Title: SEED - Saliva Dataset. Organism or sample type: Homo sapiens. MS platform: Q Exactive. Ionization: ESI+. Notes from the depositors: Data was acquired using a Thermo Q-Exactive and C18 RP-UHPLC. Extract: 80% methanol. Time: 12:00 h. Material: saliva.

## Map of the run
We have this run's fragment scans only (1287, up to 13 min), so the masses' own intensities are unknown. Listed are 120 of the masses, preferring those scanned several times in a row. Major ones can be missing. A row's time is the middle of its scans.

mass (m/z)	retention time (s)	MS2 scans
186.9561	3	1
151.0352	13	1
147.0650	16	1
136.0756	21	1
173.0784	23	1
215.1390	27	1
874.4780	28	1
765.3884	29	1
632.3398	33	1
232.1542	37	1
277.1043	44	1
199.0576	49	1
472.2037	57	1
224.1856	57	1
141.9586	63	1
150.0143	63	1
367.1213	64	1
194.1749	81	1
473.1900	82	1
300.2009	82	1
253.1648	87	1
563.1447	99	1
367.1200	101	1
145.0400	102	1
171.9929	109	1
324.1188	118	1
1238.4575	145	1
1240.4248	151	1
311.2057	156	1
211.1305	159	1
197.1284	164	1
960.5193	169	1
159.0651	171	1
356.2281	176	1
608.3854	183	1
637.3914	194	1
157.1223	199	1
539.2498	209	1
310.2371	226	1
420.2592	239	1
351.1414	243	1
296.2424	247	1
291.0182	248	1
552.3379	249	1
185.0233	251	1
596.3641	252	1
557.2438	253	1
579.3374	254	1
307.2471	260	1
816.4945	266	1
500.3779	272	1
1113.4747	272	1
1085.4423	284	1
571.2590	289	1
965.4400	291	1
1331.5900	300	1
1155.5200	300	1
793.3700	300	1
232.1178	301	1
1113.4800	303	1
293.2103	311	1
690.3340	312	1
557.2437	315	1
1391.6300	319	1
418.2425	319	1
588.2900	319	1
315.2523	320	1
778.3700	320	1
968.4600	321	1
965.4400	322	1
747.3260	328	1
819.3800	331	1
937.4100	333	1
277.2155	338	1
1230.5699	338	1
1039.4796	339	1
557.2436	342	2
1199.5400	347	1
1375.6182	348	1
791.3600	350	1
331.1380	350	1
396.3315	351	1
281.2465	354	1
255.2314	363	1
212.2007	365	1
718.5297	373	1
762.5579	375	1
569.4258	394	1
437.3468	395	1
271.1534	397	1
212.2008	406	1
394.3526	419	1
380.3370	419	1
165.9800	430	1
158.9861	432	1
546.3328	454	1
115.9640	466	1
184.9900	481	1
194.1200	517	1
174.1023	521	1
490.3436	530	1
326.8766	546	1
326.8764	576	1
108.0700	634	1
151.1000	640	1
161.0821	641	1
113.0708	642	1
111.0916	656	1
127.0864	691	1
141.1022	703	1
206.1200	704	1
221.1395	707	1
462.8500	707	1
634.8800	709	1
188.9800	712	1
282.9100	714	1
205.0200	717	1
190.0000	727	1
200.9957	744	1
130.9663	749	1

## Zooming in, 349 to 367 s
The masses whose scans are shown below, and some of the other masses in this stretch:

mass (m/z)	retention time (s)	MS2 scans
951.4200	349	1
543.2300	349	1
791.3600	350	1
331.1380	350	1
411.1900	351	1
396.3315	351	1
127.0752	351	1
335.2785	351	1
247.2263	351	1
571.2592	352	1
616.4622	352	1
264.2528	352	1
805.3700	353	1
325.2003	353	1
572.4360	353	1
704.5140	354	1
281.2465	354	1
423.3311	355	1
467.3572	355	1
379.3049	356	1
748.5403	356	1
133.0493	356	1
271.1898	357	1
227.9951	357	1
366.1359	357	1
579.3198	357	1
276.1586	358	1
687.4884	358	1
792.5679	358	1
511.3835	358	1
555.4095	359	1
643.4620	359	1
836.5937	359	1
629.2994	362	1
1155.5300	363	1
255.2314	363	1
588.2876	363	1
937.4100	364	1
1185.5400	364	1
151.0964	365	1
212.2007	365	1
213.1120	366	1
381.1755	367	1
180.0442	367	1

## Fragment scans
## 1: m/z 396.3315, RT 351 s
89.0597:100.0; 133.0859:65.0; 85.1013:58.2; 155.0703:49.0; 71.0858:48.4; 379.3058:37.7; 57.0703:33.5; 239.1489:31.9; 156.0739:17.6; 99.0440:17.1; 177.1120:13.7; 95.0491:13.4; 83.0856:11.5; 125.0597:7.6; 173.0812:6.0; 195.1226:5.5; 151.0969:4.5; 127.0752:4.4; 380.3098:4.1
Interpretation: C20H46NO6+; most likely C20H42O6 as [M+NH4]+. No structure assigned. Likely class: Organooxygen compounds.
Fragment ions: 379.3058 C20H43O6+ loss of NH3; 239.1489 C10H23O6+; 195.1226 C8H19O5+; 177.1120 C8H17O4+; 173.0812 C8H13O4+; 155.0703 C8H11O3+; 151.0969 C6H15O4+; 133.0859 C6H13O3+; 127.0752 C7H11O2+; 125.0597 C7H9O2+; 99.0440 C5H7O2+; 95.0491 C6H7O+; 89.0597 C4H9O2+; 85.1013 C6H13+; 83.0856 C6H11+; 71.0858 C5H11+; 57.0703 C4H9+
Ranked candidates for C20H42O6 [M+NH4]+: 2-[2-[2-[2-(2-decoxyethoxy)ethoxy]ethoxy]ethoxy]ethanol, CCCCCCCCCCOCCOCCOCCOCCOCCO (0.52); CCCCC(C)CCCCOCCOCCOCCOCCOCCO (0.06); CCCCCCC(C)CCOCCOCCOCCOCCOCCO (0.05); CC(C)CCCCCCCOCCOCCOCCOCCOCCO (0.04); CCCCCC(C)CCCOCCOCCOCCOCCOCCO (0.04); something else (0.29)

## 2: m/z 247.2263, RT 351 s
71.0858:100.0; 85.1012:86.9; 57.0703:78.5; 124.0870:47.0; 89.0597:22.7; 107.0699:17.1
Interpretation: Composition C14H31O3+; not identified further. Likely class: Organooxygen compounds.
Fragment ions: 107.0699 C4H11O3+; 85.1012 C6H13+; 71.0858 C5H11+; 57.0703 C4H9+

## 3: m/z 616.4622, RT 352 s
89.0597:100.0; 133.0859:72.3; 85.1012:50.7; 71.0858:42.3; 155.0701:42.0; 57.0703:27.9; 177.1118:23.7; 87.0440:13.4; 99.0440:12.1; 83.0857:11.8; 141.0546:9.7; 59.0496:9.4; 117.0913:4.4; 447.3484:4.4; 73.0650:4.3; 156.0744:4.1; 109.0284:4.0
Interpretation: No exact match. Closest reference: Polidocanol, CCCCCCCCCCCCOCCOCCOCCOCCOCCOCCOCCOCCOCCO ([M+NH4]+ 600.4681), shifted by +15.9949 (+O). So [M+NH4]+ of C30H62O11. Treat the relationship as a lead only.
Fragment ions: 177.1118 C8H17O4+; 133.0859 C6H13O3+; 117.0913 C6H13O2+; 89.0597 C4H9O2+; 87.0440 C4H7O2+; 85.1012 C6H13+; 83.0857 C6H11+; 73.0650 C4H9O+; 71.0858 C5H11+; 59.0496 C3H7O+; 57.0703 C4H9+

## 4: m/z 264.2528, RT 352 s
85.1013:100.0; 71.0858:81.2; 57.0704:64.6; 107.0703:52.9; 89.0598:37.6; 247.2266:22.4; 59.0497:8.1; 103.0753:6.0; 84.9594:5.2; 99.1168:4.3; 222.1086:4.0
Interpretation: C14H34NO3+; most likely C14H30O3 as [M+NH4]+. No structure assigned. Likely class: Organooxygen compounds.
Fragment ions: 247.2266 C14H31O3+ loss of NH3; 107.0703 C4H11O3+; 103.0753 C5H11O2+; 99.1168 C7H15+; 85.1013 C6H13+; 71.0858 C5H11+; 59.0497 C3H7O+; 57.0704 C4H9+
Ranked candidates for C14H30O3 [M+NH4]+: 2-(2-decoxyethoxy)ethanol, CCCCCCCCCCOCCOCCO (0.13); 2-[2-(7-methylnonoxy)ethoxy]ethanol, CCC(C)CCCCCCOCCOCCO (0.10); 2-[2-(8-methylnonoxy)ethoxy]ethanol, CC(C)CCCCCCCOCCOCCO (0.05); 2-[2-(3-methylnonoxy)ethoxy]ethanol, CCCCCCC(C)CCOCCOCCO (0.03); CC(C)CCCC(C)CCOCCOCCO (in silico) (0.03); something else (0.66)

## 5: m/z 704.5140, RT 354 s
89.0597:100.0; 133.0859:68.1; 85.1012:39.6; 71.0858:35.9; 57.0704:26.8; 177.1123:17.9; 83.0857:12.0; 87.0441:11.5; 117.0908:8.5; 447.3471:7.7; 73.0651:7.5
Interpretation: Tentatively CCCCCCCCCCOCCOCCOCCOCCOCCOCCOCCOCCOCCOCCOCCOCCO or a related isomer (C34H70O13, [M+NH4]+). Likely class: Organooxygen compounds.
Fragment ions: 177.1123 C8H17O4+; 133.0859 C6H13O3+; 117.0908 C6H13O2+; 89.0597 C4H9O2+; 87.0441 C4H7O2+; 85.1012 C6H13+; 83.0857 C6H11+; 73.0651 C4H9O+; 71.0858 C5H11+; 57.0704 C4H9+

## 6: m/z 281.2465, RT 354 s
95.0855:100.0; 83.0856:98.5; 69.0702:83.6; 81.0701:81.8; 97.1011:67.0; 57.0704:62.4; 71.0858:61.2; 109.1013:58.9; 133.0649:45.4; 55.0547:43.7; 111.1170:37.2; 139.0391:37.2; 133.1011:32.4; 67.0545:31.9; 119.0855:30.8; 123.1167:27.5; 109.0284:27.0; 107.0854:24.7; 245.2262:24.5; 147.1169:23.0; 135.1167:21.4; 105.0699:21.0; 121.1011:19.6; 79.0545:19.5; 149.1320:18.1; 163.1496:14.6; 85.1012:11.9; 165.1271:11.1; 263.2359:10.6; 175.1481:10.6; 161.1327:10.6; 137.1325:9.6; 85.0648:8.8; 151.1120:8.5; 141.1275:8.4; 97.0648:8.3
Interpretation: Composition C18H33O2+; not identified further. Likely class: Fatty Acyls.
Fragment ions: 263.2359 C18H31O+ loss of H2O; 245.2262 C18H29+ loss of 2 H2O; 165.1271 C11H17O+; 151.1120 C10H15O+; 149.1320 C11H17+; 147.1169 C11H15+; 141.1275 C9H17O+; 137.1325 C10H17+; 135.1167 C10H15+; 133.1011 C10H13+; 123.1167 C9H15+; 121.1011 C9H13+; 119.0855 C9H11+; 111.1170 C8H15+; 109.1013 C8H13+; 107.0854 C8H11+; 105.0699 C8H9+; 97.1011 C7H13+; 97.0648 C6H9O+; 95.0855 C7H11+; 85.1012 C6H13+; 85.0648 C5H9O+; 83.0856 C6H11+; 81.0701 C6H9+; 79.0545 C6H7+; 71.0858 C5H11+; 69.0702 C5H9+; 67.0545 C5H7+; 57.0704 C4H9+; 55.0547 C4H7+

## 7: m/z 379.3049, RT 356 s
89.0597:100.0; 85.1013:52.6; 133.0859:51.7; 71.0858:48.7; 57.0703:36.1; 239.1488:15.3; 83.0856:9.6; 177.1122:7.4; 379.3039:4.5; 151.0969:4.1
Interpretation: Comes out with scan 1, and the two masses fit one molecule, C20H42O6, as [M+NH4]+ there and [M+H]+ here. Tentatively 2-[2-[2-[2-(2-decoxyethoxy)ethoxy]ethoxy]ethoxy]ethanol, CCCCCCCCCCOCCOCCOCCOCCOCCO or a related isomer (C20H42O6, [M+H]+). Likely class: Organooxygen compounds.
Fragment ions: 379.3039 C20H43O6+ precursor; 239.1488 C10H23O6+; 177.1122 C8H17O4+; 151.0969 C6H15O4+; 133.0859 C6H13O3+; 89.0597 C4H9O2+; 85.1013 C6H13+; 83.0856 C6H11+; 71.0858 C5H11+; 57.0703 C4H9+

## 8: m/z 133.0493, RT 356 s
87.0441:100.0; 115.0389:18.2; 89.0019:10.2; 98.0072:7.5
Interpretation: [M+H]+ of C5H8O4; best candidate, uncertain: Glutaric acid, O=C(O)CCCC(=O)O.
Fragment ions: 115.0389 C5H7O3+ loss of H2O; 87.0441 C4H7O2+ loss of CH2O2
Ranked candidates for C5H8O4 [M+H]+: Glutaric acid, O=C(O)CCCC(=O)O (0.53); something else (0.47)

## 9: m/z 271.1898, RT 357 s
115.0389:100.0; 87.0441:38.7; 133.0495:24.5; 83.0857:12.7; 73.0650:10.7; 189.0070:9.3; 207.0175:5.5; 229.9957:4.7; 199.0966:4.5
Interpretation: [M+H]+ of C15H26O4; best candidate, uncertain: CC1CCC(C(C)C)C(OC(=O)CCCC(=O)O)C1.
Fragment ions: 199.0966 C10H15O4+ loss of C5H12; 133.0495 C5H9O4+; 115.0389 C5H7O3+; 87.0441 C4H7O2+; 83.0857 C6H11+; 73.0650 C4H9O+
Ranked candidates for C15H26O4 [M+H]+: CC1CCC(C(C)C)C(OC(=O)CCCC(=O)O)C1 (0.67); something else (0.33)

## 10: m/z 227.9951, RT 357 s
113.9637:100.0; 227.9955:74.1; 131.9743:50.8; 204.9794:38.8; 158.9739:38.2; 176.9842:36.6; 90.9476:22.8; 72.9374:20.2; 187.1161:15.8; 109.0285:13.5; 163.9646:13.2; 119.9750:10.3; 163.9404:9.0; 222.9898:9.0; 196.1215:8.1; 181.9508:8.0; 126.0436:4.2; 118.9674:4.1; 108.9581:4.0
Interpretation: Likely inorganic or metal-containing ion.

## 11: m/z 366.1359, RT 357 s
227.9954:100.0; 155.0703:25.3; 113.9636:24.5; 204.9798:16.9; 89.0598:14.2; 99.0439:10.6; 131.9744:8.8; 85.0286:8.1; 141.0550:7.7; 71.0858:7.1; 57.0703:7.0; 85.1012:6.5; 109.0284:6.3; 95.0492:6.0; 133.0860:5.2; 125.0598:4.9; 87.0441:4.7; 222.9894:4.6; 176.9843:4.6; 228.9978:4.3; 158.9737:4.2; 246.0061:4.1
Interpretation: Fragments with one fitting formula: 141.0550 C7H9O3+, 133.0860 C6H13O3+, 95.0492 C6H7O+, 89.0598 C4H9O2+, 85.1012 C6H13+, 85.0286 C4H5O2+, 71.0858 C5H11+, 57.0703 C4H9+. Formula candidates: C18H24NO5S+ 0.17.

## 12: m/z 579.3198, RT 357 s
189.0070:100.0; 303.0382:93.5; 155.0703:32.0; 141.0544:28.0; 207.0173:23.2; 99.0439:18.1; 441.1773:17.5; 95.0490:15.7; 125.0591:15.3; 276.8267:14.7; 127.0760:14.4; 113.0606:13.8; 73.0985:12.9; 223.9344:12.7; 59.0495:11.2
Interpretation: Fragments with one fitting formula: 155.0703 C8H11O3+, 127.0760 C7H11O2+, 113.0606 C6H9O2+, 59.0495 C3H7O+.

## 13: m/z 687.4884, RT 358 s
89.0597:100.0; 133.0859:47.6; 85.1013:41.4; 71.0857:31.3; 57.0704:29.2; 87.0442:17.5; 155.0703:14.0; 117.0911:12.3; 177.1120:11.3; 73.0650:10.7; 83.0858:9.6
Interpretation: Appears at about the same time as scan 5, and together they fit one molecule, C34H70O13, as [M+NH4]+ there and [M+H]+ here. The ion is then C34H71O13+.
Fragment ions: 177.1120 C8H17O4+; 155.0703 C8H11O3+; 133.0859 C6H13O3+; 117.0911 C6H13O2+; 89.0597 C4H9O2+; 87.0442 C4H7O2+; 85.1013 C6H13+; 83.0858 C6H11+; 73.0650 C4H9O+; 71.0857 C5H11+; 57.0704 C4H9+
Ranked candidates for C34H70O13 [M+H]+: CCCCCCCCCCOCCOCCOCCOCCOCCOCCOCCOCCOCCOCCOCCOCCO (0.48); something else (0.52)

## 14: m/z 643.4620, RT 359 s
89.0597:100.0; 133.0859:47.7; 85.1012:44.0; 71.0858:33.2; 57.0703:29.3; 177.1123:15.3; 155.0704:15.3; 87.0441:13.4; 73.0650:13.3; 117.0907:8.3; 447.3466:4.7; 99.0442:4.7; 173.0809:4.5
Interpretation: C32H67O12+; most likely C32H66O12 as [M+H]+. No structure assigned. Likely class: Organooxygen compounds.
Fragment ions: 177.1123 C8H17O4+; 173.0809 C8H13O4+; 155.0704 C8H11O3+; 133.0859 C6H13O3+; 117.0907 C6H13O2+; 99.0442 C5H7O2+; 89.0597 C4H9O2+; 87.0441 C4H7O2+; 85.1012 C6H13+; 73.0650 C4H9O+; 71.0858 C5H11+; 57.0703 C4H9+
Ranked candidates for C32H66O12 [M+H]+: CCCCCCCCCCOCCOCCOCCOCCOCCOCCOCCOCCOCCOCCOCCO (0.49); something else (0.51)

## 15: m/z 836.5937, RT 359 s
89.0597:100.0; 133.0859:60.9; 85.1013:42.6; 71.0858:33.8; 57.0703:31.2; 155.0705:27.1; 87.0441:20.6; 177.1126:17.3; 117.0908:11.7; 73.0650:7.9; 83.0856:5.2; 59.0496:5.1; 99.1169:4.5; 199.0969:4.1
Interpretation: C40H86NO16+; most likely C40H82O16 as [M+NH4]+. No structure assigned. Likely class: Organooxygen compounds.
Fragment ions: 199.0969 C10H15O4+; 177.1126 C8H17O4+; 155.0705 C8H11O3+; 133.0859 C6H13O3+; 117.0908 C6H13O2+; 99.1169 C7H15+; 89.0597 C4H9O2+; 87.0441 C4H7O2+; 85.1013 C6H13+; 83.0856 C6H11+; 73.0650 C4H9O+; 71.0858 C5H11+; 59.0496 C3H7O+; 57.0703 C4H9+
Ranked candidates for C40H82O16 [M+NH4]+: CCCCCCCCCCOCCOCCOCCOCCOCCOCCOCCOCCOCCOCCOCCOCCOCCOCCOCCO (0.48); something else (0.52)

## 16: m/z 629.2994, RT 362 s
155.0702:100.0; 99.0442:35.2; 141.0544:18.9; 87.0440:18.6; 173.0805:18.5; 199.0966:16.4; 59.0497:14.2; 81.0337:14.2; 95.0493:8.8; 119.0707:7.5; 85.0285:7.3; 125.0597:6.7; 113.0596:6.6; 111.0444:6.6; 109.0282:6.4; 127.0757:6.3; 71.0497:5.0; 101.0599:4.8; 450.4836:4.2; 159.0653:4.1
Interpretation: Best ion formula, uncertain: C27H49O16+. This ion alone may not settle the call.
Fragment ions: 199.0966 C10H15O4+; 173.0805 C8H13O4+; 159.0653 C7H11O4+; 155.0702 C8H11O3+; 141.0544 C7H9O3+; 127.0757 C7H11O2+; 125.0597 C7H9O2+; 119.0707 C5H11O3+; 113.0596 C6H9O2+; 111.0444 C6H7O2+; 109.0282 C6H5O2+; 101.0599 C5H9O2+; 99.0442 C5H7O2+; 95.0493 C6H7O+; 87.0440 C4H7O2+; 85.0285 C4H5O2+; 81.0337 C5H5O+; 71.0497 C4H7O+; 59.0497 C3H7O+

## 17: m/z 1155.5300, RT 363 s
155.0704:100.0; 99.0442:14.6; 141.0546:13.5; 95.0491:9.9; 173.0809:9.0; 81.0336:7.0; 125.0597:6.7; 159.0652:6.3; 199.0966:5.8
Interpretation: Fragments with one fitting formula: 155.0704 C8H11O3+, 99.0442 C5H7O2+, 81.0336 C5H5O+.

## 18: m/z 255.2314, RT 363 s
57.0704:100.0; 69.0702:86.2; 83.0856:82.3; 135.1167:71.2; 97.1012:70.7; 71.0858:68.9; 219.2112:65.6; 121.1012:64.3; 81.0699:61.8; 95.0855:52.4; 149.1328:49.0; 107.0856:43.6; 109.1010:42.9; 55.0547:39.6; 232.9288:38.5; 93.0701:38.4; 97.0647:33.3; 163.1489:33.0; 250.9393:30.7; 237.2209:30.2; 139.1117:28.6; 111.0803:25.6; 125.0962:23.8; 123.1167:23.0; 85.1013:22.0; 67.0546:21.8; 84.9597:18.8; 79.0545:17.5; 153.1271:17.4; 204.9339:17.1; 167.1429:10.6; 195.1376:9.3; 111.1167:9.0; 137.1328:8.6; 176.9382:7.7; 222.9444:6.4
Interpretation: Composition C16H31O2+; not identified further. Likely class: Fatty Acyls.
Fragment ions: 237.2209 C16H29O+ loss of H2O; 219.2112 C16H27+ loss of 2 H2O; 167.1429 C11H19O+ loss of C5H12O; 153.1271 C10H17O+; 139.1117 C9H15O+; 137.1328 C10H17+; 135.1167 C10H15+; 125.0962 C8H13O+; 123.1167 C9H15+; 121.1012 C9H13+; 111.1167 C8H15+; 111.0803 C7H11O+; 109.1010 C8H13+; 107.0856 C8H11+; 97.1012 C7H13+; 97.0647 C6H9O+; 95.0855 C7H11+; 93.0701 C7H9+; 85.1013 C6H13+; 83.0856 C6H11+; 81.0699 C6H9+; 79.0545 C6H7+; 71.0858 C5H11+; 69.0702 C5H9+; 67.0546 C5H7+; 57.0704 C4H9+; 55.0547 C4H7+

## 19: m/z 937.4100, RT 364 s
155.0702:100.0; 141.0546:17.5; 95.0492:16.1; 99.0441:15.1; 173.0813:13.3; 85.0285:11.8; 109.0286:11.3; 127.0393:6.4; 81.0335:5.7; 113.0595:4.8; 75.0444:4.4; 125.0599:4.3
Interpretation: Fragments with one fitting formula: 127.0393 C6H7O3+, 109.0286 C6H5O2+, 95.0492 C6H7O+, 85.0285 C4H5O2+, 81.0335 C5H5O+.

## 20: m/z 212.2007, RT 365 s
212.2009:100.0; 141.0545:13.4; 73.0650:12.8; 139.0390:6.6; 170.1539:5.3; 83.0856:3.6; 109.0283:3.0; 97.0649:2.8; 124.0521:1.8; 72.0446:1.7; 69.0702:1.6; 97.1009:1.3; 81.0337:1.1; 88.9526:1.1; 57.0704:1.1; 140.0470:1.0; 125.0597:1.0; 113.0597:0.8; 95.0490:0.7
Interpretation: Composition C13H26NO+; not identified further. Likely class: Prenol lipids.
Fragment ions: 212.2009 C13H26NO+ precursor; 170.1539 C10H20NO+ loss of C3H6; 97.1009 C7H13+; 97.0649 C6H9O+; 95.0490 C6H7O+; 83.0856 C6H11+; 81.0337 C5H5O+; 73.0650 C4H9O+; 72.0446 C3H6NO+; 69.0702 C5H9+; 57.0704 C4H9+

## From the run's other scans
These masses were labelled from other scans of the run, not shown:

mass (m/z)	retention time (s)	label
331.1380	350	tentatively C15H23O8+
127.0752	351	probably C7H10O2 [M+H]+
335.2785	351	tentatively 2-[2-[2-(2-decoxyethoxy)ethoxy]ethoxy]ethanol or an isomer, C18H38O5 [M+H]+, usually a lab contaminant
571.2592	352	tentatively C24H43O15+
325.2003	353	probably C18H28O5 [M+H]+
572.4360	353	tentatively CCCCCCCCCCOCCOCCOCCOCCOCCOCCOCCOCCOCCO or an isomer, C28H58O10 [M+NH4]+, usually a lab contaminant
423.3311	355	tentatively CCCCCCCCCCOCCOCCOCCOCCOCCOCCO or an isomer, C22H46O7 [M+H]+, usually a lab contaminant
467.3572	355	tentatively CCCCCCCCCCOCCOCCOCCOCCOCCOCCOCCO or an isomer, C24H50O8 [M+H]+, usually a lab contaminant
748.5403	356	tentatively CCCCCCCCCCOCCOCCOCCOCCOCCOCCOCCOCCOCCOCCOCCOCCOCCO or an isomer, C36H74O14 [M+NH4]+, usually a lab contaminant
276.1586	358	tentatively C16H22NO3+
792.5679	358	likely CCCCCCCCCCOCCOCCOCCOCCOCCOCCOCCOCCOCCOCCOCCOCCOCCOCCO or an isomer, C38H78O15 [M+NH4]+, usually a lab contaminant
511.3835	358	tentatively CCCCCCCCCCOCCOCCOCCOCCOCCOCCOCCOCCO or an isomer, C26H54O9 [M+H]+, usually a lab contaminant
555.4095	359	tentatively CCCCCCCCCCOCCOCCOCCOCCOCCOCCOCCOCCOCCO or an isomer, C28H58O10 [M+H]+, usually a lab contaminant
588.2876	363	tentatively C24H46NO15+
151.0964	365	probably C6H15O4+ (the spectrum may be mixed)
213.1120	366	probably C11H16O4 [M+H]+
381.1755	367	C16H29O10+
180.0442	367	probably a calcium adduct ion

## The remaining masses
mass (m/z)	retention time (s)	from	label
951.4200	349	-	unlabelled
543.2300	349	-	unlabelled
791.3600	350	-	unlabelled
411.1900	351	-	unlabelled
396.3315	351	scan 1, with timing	probably [M+NH4]+ of the molecule that gives 379.3049 (C20H42O6), usually a lab contaminant
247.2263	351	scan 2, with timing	probably [M+H]+ of the molecule that gives 264.2528 (C14H30O3), in a PEG-type series, so probably a contaminant
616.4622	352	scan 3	probably C30H62O11 [M+NH4]+, in a PEG-type series, so probably a contaminant
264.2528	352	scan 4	probably C14H30O3 [M+NH4]+, in a PEG-type series, so probably a contaminant
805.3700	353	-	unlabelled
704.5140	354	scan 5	tentatively CCCCCCCCCCOCCOCCOCCOCCOCCOCCOCCOCCOCCOCCOCCOCCO or an isomer, C34H70O13 [M+NH4]+, usually a lab contaminant
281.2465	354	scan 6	C18H33O2+
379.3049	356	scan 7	tentatively 2-[2-[2-[2-(2-decoxyethoxy)ethoxy]ethoxy]ethoxy]ethanol or an isomer, C20H42O6 [M+H]+, usually a lab contaminant
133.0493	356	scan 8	tentatively Glutaric acid, C5H8O4 [M+H]+
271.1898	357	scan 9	tentatively CC1CCC(C(C)C)C(OC(=O)CCCC(=O)O)C1, C15H26O4 [M+H]+
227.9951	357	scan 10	probably an inorganic or metal-containing ion
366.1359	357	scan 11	unlabelled
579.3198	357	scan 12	unlabelled
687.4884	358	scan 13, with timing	probably [M+H]+ of the molecule that gives 704.5140 (C34H70O13), usually a lab contaminant
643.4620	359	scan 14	probably C32H66O12 [M+H]+, in a PEG-type series, so probably a contaminant
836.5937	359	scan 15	probably C40H82O16 [M+NH4]+, in a PEG-type series, so probably a contaminant
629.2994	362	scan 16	tentatively C27H49O16+
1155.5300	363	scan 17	unlabelled
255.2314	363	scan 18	C16H31O2+
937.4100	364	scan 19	unlabelled
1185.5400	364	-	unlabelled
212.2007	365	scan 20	C13H26NO+

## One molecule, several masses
- At 352 s, 2 masses probably come from one molecule, C14H30O3, in a PEG-type series, so probably a contaminant: 264.2528 [M+NH4]+ and 247.2263 [M+H]+.
- At 354 s, 2 masses probably come from one molecule, tentatively CCCCCCCCCCOCCOCCOCCOCCOCCOCCOCCOCCOCCOCCOCCOCCO or an isomer (C34H70O13), usually a lab contaminant: 704.5140 [M+NH4]+ and 687.4884 [M+H]+.
- At 356 s, 2 masses probably come from one molecule, tentatively 2-[2-[2-[2-(2-decoxyethoxy)ethoxy]ethoxy]ethoxy]ethanol or an isomer (C20H42O6), usually a lab contaminant: 379.3049 [M+H]+ and 396.3315 [M+NH4]+.